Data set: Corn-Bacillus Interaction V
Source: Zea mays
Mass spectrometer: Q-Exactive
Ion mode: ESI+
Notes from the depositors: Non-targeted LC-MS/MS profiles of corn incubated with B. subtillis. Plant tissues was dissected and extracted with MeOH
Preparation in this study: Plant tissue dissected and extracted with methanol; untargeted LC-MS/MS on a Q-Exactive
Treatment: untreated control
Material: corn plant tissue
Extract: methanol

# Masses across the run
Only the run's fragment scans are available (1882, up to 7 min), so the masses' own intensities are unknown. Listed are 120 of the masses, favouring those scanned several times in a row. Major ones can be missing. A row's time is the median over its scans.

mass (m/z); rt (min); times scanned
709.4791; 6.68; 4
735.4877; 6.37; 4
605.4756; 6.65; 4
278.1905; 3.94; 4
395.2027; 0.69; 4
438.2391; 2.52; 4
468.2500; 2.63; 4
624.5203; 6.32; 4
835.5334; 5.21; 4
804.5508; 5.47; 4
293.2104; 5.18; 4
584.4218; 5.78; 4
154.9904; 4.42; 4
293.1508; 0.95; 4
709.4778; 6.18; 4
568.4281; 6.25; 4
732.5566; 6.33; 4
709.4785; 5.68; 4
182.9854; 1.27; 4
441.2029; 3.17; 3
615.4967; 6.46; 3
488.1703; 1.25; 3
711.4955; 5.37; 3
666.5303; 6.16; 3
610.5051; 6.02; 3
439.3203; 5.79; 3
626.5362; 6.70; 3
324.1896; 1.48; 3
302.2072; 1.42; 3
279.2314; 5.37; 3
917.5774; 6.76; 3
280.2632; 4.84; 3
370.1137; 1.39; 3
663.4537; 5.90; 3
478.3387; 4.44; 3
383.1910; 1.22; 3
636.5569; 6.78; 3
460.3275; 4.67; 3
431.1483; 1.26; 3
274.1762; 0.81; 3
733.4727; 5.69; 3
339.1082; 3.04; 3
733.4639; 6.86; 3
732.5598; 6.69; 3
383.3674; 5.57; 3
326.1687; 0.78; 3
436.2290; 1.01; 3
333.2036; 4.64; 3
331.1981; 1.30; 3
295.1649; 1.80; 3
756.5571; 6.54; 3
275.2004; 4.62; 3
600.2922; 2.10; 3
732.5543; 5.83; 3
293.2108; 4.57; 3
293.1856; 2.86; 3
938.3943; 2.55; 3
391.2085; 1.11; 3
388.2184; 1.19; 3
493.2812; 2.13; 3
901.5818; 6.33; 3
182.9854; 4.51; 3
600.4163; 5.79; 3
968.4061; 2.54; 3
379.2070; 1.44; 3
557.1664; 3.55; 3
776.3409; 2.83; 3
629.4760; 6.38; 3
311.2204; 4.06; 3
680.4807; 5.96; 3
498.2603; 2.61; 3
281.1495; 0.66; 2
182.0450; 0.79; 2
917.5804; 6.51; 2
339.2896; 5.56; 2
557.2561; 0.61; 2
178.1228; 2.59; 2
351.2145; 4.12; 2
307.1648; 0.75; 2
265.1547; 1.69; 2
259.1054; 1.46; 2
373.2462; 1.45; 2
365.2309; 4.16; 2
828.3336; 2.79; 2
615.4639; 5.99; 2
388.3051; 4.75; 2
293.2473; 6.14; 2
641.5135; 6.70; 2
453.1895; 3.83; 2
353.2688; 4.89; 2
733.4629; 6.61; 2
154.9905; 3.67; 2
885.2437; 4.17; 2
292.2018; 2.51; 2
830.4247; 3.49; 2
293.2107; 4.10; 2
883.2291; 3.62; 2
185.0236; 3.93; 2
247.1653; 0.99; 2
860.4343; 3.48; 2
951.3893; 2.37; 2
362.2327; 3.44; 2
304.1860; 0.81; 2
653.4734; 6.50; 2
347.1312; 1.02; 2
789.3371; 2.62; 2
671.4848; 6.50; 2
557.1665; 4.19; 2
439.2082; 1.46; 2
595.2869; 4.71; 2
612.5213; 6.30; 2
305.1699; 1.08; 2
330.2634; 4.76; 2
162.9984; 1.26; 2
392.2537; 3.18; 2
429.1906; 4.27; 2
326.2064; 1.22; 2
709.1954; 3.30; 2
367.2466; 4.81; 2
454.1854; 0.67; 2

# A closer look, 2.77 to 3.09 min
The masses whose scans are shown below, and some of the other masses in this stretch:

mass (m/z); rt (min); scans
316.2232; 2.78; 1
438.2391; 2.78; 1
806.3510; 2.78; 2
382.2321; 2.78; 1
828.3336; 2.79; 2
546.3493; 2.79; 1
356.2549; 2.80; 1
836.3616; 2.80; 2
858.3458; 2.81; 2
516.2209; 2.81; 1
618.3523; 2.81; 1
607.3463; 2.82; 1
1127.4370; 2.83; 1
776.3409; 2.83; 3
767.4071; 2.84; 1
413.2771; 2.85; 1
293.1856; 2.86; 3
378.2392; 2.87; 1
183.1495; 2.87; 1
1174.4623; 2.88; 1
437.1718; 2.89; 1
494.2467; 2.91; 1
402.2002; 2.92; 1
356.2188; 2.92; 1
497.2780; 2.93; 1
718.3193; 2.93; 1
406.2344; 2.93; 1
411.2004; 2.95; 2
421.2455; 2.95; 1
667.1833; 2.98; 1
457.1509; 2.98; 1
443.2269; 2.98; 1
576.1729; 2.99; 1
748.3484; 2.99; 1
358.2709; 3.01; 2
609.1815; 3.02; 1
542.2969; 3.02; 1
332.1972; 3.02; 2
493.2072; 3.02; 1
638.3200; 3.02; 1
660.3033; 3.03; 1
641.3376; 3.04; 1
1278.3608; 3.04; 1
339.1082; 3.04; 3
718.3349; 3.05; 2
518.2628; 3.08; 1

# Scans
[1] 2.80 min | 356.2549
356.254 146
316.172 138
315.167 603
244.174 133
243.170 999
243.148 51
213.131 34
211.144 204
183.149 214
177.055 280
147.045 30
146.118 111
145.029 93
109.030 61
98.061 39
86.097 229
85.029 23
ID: C18H34N3O4+; most likely C18H33N3O4 as [M+H]+. No structure assigned.
Peak assignments: 356.254 C18H34N3O4+ (precursor) | 243.170 C12H23N2O3+ | 243.148 C15H19N2O+ | 211.144 C11H19N2O2+ | 183.149 C10H19N2O+ | 177.055 C10H9O3+ | 146.118 C7H16NO2+ | 145.029 C9H5O2+ | 86.097 C5H12N+

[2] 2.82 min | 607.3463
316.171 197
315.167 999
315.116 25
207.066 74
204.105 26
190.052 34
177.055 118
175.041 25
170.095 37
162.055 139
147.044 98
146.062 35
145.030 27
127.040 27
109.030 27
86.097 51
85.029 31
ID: C32H48N4NaO6+; most likely C16H24N2O3 as [2M+Na]+. No structure assigned. Class: Carboxylic acids and derivatives. Another ion of the same compound would help confirm this.
Peak assignments: 177.055 C10H9O3+ | 162.055 C9H8NO2+ | 147.044 C9H7O2+ | 86.097 C5H12N+

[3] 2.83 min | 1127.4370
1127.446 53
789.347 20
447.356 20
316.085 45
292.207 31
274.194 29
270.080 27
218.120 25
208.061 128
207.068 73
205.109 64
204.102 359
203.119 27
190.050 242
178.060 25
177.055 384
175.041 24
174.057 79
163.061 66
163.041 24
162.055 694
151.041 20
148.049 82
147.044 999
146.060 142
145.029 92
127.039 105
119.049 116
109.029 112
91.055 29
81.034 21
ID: Small ions: 127.039 C6H7O3+, 109.029 C6H5O2+.

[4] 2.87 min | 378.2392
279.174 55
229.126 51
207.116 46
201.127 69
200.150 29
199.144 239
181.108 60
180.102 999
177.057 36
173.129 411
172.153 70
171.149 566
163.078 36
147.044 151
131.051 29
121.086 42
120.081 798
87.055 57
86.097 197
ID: Elutes with scan 1, and together they fit one molecule, C18H33N3O4, as [M+H]+ there and [M+Na]+ here. From this scan alone: C20H32N3O4+; most likely C20H31N3O4 as [M+H]+. No structure assigned. Class: Polypeptides.
Peak assignments: 207.116 C16H15+ | 201.127 C14H17O+ | 199.144 C10H19N2O2+ | 180.102 C10H14NO2+ | 173.129 C8H17N2O2+ | 171.149 C9H19N2O+ | 147.044 C9H7O2+ | 120.081 C8H10N+ | 87.055 C3H7N2O+ | 86.097 C5H12N+

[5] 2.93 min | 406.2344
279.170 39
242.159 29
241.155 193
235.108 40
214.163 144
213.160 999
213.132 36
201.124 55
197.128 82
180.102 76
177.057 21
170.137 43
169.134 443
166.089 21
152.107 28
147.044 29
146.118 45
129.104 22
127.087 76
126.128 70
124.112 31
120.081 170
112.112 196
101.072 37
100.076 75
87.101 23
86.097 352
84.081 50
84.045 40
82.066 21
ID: C21H32N3O5+; most likely C21H31N3O5 as [M+H]+. No structure assigned.
Peak assignments: 241.155 C12H21N2O3+ | 235.108 C12H15N2O3+ | 213.160 C11H21N2O2+ | 201.124 C9H17N2O3+ | 197.128 C10H17N2O2+ | 180.102 C10H14NO2+ | 169.134 C9H17N2O+ | 146.118 C7H16NO2+ | 127.087 C6H11N2O+ | 126.128 C8H16N+ | 120.081 C8H10N+ | 112.112 C7H14N+ | 100.076 C5H10NO+ | 86.097 C5H12N+ | 84.081 C5H10N+

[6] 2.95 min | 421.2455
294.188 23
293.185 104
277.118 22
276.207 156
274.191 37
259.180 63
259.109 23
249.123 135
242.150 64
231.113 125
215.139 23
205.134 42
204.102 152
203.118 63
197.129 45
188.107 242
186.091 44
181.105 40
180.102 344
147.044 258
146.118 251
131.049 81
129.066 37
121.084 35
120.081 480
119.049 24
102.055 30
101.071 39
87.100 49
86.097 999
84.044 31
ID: C21H33N4O5+; most likely C21H32N4O5 as [M+H]+. No structure assigned. Class: Polypeptides.
Peak assignments: 293.185 C16H25N2O3+ | 276.207 C16H26N3O+ | 259.180 C16H23N2O+ | 249.123 C13H17N2O3+ | 242.150 C11H20N3O3+ | 231.113 C13H15N2O2+ | 205.134 C12H17N2O+ | 204.102 C12H14NO2+ | 203.118 C12H15N2O+ | 197.129 C10H17N2O2+ | 188.107 C12H14NO+ | 186.091 C12H12NO+ | 180.102 C10H14NO2+ | 147.044 C9H7O2+ | 146.118 C7H16NO2+ | 131.049 C9H7O+ | 120.081 C8H10N+ | 86.097 C5H12N+

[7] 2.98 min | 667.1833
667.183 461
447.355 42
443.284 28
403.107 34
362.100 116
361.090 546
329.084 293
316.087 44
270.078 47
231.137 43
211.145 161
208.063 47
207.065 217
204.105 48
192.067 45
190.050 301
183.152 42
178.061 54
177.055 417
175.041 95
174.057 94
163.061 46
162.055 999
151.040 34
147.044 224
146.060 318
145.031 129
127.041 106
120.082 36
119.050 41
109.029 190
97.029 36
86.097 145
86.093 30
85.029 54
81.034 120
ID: Small ions: 109.029 C6H5O2+, 86.097 C5H12N+, 85.029 C4H5O2+, 81.034 C5H5O+.

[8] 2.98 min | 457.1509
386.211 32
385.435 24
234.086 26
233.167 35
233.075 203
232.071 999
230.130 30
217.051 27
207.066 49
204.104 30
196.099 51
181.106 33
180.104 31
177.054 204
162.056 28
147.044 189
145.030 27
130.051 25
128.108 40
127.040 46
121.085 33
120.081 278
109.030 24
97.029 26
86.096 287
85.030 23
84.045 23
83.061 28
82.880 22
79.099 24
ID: Small ions: 120.081 C8H10N+, 86.096 C5H12N+.

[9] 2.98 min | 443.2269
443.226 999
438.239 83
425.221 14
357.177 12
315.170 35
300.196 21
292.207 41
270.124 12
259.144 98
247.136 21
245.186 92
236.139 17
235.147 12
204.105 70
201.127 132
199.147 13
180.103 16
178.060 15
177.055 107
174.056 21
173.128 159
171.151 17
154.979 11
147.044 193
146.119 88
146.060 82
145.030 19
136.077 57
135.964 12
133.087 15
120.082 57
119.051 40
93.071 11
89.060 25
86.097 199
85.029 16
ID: Appears at about the same time as scan 6, and together they fit one molecule, C21H32N4O5, as [M+H]+ there and [M+Na]+ here. That would make the ion C21H32N4NaO5+.
Peak assignments: 443.226 C21H32N4NaO5+ (precursor) | 357.177 C18H26N2NaO4+ (C3H6N2O lost) | 300.196 C19H26NO2+ | 270.124 C15H16N3O2+ | 259.144 C15H19N2O2+ | 247.136 C18H17N+• | 245.186 C12H25N2O3+ | 236.139 C12H18N3O2+ | 201.127 C14H17O+ | 177.055 C10H9O3+ | 173.128 C8H17N2O2+ | 147.044 C9H7O2+ | 146.060 C9H8NO+ | 93.071 C7H9+ | 86.097 C5H12N+ | 85.029 C4H5O2+

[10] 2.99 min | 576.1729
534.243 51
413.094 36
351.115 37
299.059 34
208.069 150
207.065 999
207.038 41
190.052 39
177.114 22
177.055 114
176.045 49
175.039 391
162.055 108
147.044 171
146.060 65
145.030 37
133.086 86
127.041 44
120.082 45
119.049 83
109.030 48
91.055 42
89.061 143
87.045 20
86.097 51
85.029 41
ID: C27H30NO13+; most likely C27H29NO13 as [M+H]+. No structure assigned.
Peak assignments: 207.065 C11H11O4+ | 177.055 C10H9O3+ | 175.039 C10H7O3+ | 162.055 C9H8NO2+ | 147.044 C9H7O2+ | 146.060 C9H8NO+ | 133.086 C6H13O3+ | 119.049 C8H7O+ | 91.055 C7H7+ | 89.061 C4H9O2+ | 86.097 C5H12N+ | 85.029 C4H5O2+

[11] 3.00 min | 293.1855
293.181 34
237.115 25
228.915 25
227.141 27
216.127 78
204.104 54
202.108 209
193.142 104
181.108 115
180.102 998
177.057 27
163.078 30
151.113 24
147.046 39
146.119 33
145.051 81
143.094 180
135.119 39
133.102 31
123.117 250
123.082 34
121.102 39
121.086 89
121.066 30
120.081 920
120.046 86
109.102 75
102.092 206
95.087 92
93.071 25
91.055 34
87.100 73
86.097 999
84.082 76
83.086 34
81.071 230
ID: Comes out with scan 2, and together they fit one molecule, C16H24N2O3, as [2M+Na]+ there and [M+H]+ here. Tentatively COC(=O)C(Cc1ccccc1)NC(=O)C(N)CC(C)C or a related isomer (C16H24N2O3, [M+H]+). Class: Carboxylic acids and derivatives.
Peak assignments: 180.102 C10H14NO2+ | 123.117 C9H15+ | 120.081 C8H10N+ | 86.097 C5H12N+ | 81.071 C6H9+

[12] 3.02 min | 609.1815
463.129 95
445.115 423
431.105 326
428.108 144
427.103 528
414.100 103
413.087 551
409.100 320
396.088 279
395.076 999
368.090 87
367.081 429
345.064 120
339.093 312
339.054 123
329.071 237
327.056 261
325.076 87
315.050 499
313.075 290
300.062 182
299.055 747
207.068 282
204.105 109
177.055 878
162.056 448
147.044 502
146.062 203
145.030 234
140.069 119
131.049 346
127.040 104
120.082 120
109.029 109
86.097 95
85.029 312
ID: Small ions: 109.029 C6H5O2+, 86.097 C5H12N+, 85.029 C4H5O2+.

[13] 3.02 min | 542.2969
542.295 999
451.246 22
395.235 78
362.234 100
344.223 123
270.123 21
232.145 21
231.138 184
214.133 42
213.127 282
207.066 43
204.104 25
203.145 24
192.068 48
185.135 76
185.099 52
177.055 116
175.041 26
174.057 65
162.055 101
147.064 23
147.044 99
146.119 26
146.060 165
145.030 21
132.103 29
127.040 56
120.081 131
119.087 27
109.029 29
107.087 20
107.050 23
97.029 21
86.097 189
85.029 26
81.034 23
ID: Mass differences fit C6H12O6 to 362.234. Small ions: 132.103 C6H14NO2+, 120.081 C8H10N+, 109.029 C6H5O2+, 107.050 C7H7O+, 97.029 C5H5O2+, 86.097 C5H12N+, 85.029 C4H5O2+, 81.034 C5H5O+.

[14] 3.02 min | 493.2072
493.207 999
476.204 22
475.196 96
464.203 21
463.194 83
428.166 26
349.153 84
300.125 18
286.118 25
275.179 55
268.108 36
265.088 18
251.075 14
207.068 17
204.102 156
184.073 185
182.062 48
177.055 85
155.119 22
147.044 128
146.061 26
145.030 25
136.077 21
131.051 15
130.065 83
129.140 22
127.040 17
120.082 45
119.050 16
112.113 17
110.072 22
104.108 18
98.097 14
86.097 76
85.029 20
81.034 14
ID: Mass differences fit H2O to 475.196. Small ions: 130.065 C9H8N+, 120.082 C8H10N+, 104.108 C5H14NO+, 98.097 C6H12N+, 86.097 C5H12N+, 81.034 C5H5O+.

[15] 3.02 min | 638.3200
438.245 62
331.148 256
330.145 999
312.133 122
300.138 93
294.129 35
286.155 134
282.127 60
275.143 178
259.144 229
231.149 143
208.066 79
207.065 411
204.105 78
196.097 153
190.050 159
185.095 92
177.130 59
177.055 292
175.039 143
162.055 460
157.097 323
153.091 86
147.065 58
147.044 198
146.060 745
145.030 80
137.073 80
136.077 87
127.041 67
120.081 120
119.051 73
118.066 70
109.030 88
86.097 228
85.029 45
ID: Small ions: 120.081 C8H10N+, 86.097 C5H12N+.

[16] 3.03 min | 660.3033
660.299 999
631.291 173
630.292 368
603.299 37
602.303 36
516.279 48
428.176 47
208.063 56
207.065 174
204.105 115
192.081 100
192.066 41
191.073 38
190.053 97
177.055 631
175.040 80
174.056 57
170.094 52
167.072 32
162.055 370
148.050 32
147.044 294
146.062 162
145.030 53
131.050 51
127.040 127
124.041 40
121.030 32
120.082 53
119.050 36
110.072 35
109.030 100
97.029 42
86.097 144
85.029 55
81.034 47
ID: Mass differences fit CH2O to 630.292. Small ions: 120.082 C8H10N+, 97.029 C5H5O2+, 86.097 C5H12N+, 85.029 C4H5O2+, 81.034 C5H5O+.

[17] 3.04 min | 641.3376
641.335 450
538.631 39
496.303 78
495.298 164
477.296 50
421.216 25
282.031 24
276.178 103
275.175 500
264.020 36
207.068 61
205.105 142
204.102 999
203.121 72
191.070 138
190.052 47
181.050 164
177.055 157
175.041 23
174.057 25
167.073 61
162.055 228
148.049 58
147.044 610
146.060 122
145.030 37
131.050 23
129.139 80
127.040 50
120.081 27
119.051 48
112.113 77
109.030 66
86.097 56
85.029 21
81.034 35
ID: Small ions: 129.139 C7H17N2+, 86.097 C5H12N+.

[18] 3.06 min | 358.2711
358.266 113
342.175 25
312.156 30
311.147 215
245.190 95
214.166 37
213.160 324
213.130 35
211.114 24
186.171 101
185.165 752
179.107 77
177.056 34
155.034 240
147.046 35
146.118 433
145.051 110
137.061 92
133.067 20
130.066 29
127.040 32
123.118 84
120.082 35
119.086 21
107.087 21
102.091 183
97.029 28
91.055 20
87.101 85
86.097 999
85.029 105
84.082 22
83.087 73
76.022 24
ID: C18H36N3O4+; most likely C18H35N3O4 as [M+H]+. No structure assigned. Class: Polypeptides.
Peak assignments: 245.190 C17H25O+ | 213.160 C11H21N2O2+ | 185.165 C10H21N2O+ | 179.107 C11H15O2+ | 155.034 C7H7O4+ | 146.118 C7H16NO2+ | 145.051 C9H7NO+• | 102.091 C5H12NO+ | 86.097 C5H12N+ | 85.029 C4H5O2+ | 83.087 C6H11+

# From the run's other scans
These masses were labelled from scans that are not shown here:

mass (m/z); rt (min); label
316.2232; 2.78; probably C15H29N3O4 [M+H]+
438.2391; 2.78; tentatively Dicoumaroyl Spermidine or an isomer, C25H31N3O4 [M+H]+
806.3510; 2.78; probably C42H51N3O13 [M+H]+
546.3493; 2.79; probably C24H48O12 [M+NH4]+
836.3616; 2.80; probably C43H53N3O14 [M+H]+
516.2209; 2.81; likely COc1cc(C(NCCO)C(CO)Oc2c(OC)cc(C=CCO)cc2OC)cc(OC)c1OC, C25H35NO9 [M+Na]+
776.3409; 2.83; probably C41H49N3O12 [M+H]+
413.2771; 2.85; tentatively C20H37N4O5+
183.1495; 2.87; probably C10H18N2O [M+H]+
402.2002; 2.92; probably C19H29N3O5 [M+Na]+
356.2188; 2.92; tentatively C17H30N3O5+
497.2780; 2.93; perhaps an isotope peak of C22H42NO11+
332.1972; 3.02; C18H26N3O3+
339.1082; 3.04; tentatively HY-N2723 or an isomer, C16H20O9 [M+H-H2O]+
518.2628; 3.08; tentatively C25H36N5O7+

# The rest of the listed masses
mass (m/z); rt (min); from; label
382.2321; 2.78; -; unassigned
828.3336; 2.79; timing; probably [M+Na]+ of the molecule that gives 806.3510 (C42H51N3O13)
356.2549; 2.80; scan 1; probably C18H33N3O4 [M+H]+
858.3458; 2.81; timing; probably [M+Na]+ of the molecule that gives 836.3616 (C43H53N3O14)
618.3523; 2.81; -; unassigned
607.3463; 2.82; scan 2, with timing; probably [2M+Na]+ of the molecule that gives 293.1856 (tentatively COC(=O)C(Cc1ccccc1)NC(=O)C(N)CC(C)C or an isomer)
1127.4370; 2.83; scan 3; unassigned
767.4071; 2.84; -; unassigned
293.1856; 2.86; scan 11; tentatively COC(=O)C(Cc1ccccc1)NC(=O)C(N)CC(C)C or an isomer, C16H24N2O3 [M+H]+
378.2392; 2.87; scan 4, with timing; probably C20H31N3O4 [M+H]+, though it may just be [M+Na]+ of the molecule that gives 356.2549 (C18H33N3O4)
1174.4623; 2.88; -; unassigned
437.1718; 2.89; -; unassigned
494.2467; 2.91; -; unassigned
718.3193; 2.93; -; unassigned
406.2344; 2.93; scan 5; probably C21H31N3O5 [M+H]+
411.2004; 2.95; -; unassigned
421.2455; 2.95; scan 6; probably C21H32N4O5 [M+H]+
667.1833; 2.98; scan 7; unassigned
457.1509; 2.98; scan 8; unassigned
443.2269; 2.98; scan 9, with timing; probably [M+Na]+ of the molecule that gives 421.2455 (C21H32N4O5)
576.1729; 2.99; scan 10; probably C27H29NO13 [M+H]+
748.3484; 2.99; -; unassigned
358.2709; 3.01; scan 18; probably C18H35N3O4 [M+H]+
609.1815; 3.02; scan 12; unassigned
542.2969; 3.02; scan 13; unassigned
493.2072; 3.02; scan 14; unassigned
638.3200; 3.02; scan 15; unassigned
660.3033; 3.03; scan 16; unassigned
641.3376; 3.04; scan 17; unassigned
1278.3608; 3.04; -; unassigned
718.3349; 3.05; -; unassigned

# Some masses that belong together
- At 2.78 min, 2 masses probably come from one molecule, C42H51N3O13: 806.3510 [M+H]+ and 828.3336 [M+Na]+.
- At 2.80 min, 2 masses probably come from one molecule, C43H53N3O14: 836.3616 [M+H]+ and 858.3458 [M+Na]+.
- At 2.86 min, 2 masses probably come from one molecule, tentatively COC(=O)C(Cc1ccccc1)NC(=O)C(N)CC(C)C or an isomer (C16H24N2O3): 293.1856 [M+H]+ and 607.3463 [2M+Na]+.
- At 2.95 min, 2 masses probably come from one molecule, C21H32N4O5: 421.2455 [M+H]+ and 443.2269 [M+Na]+.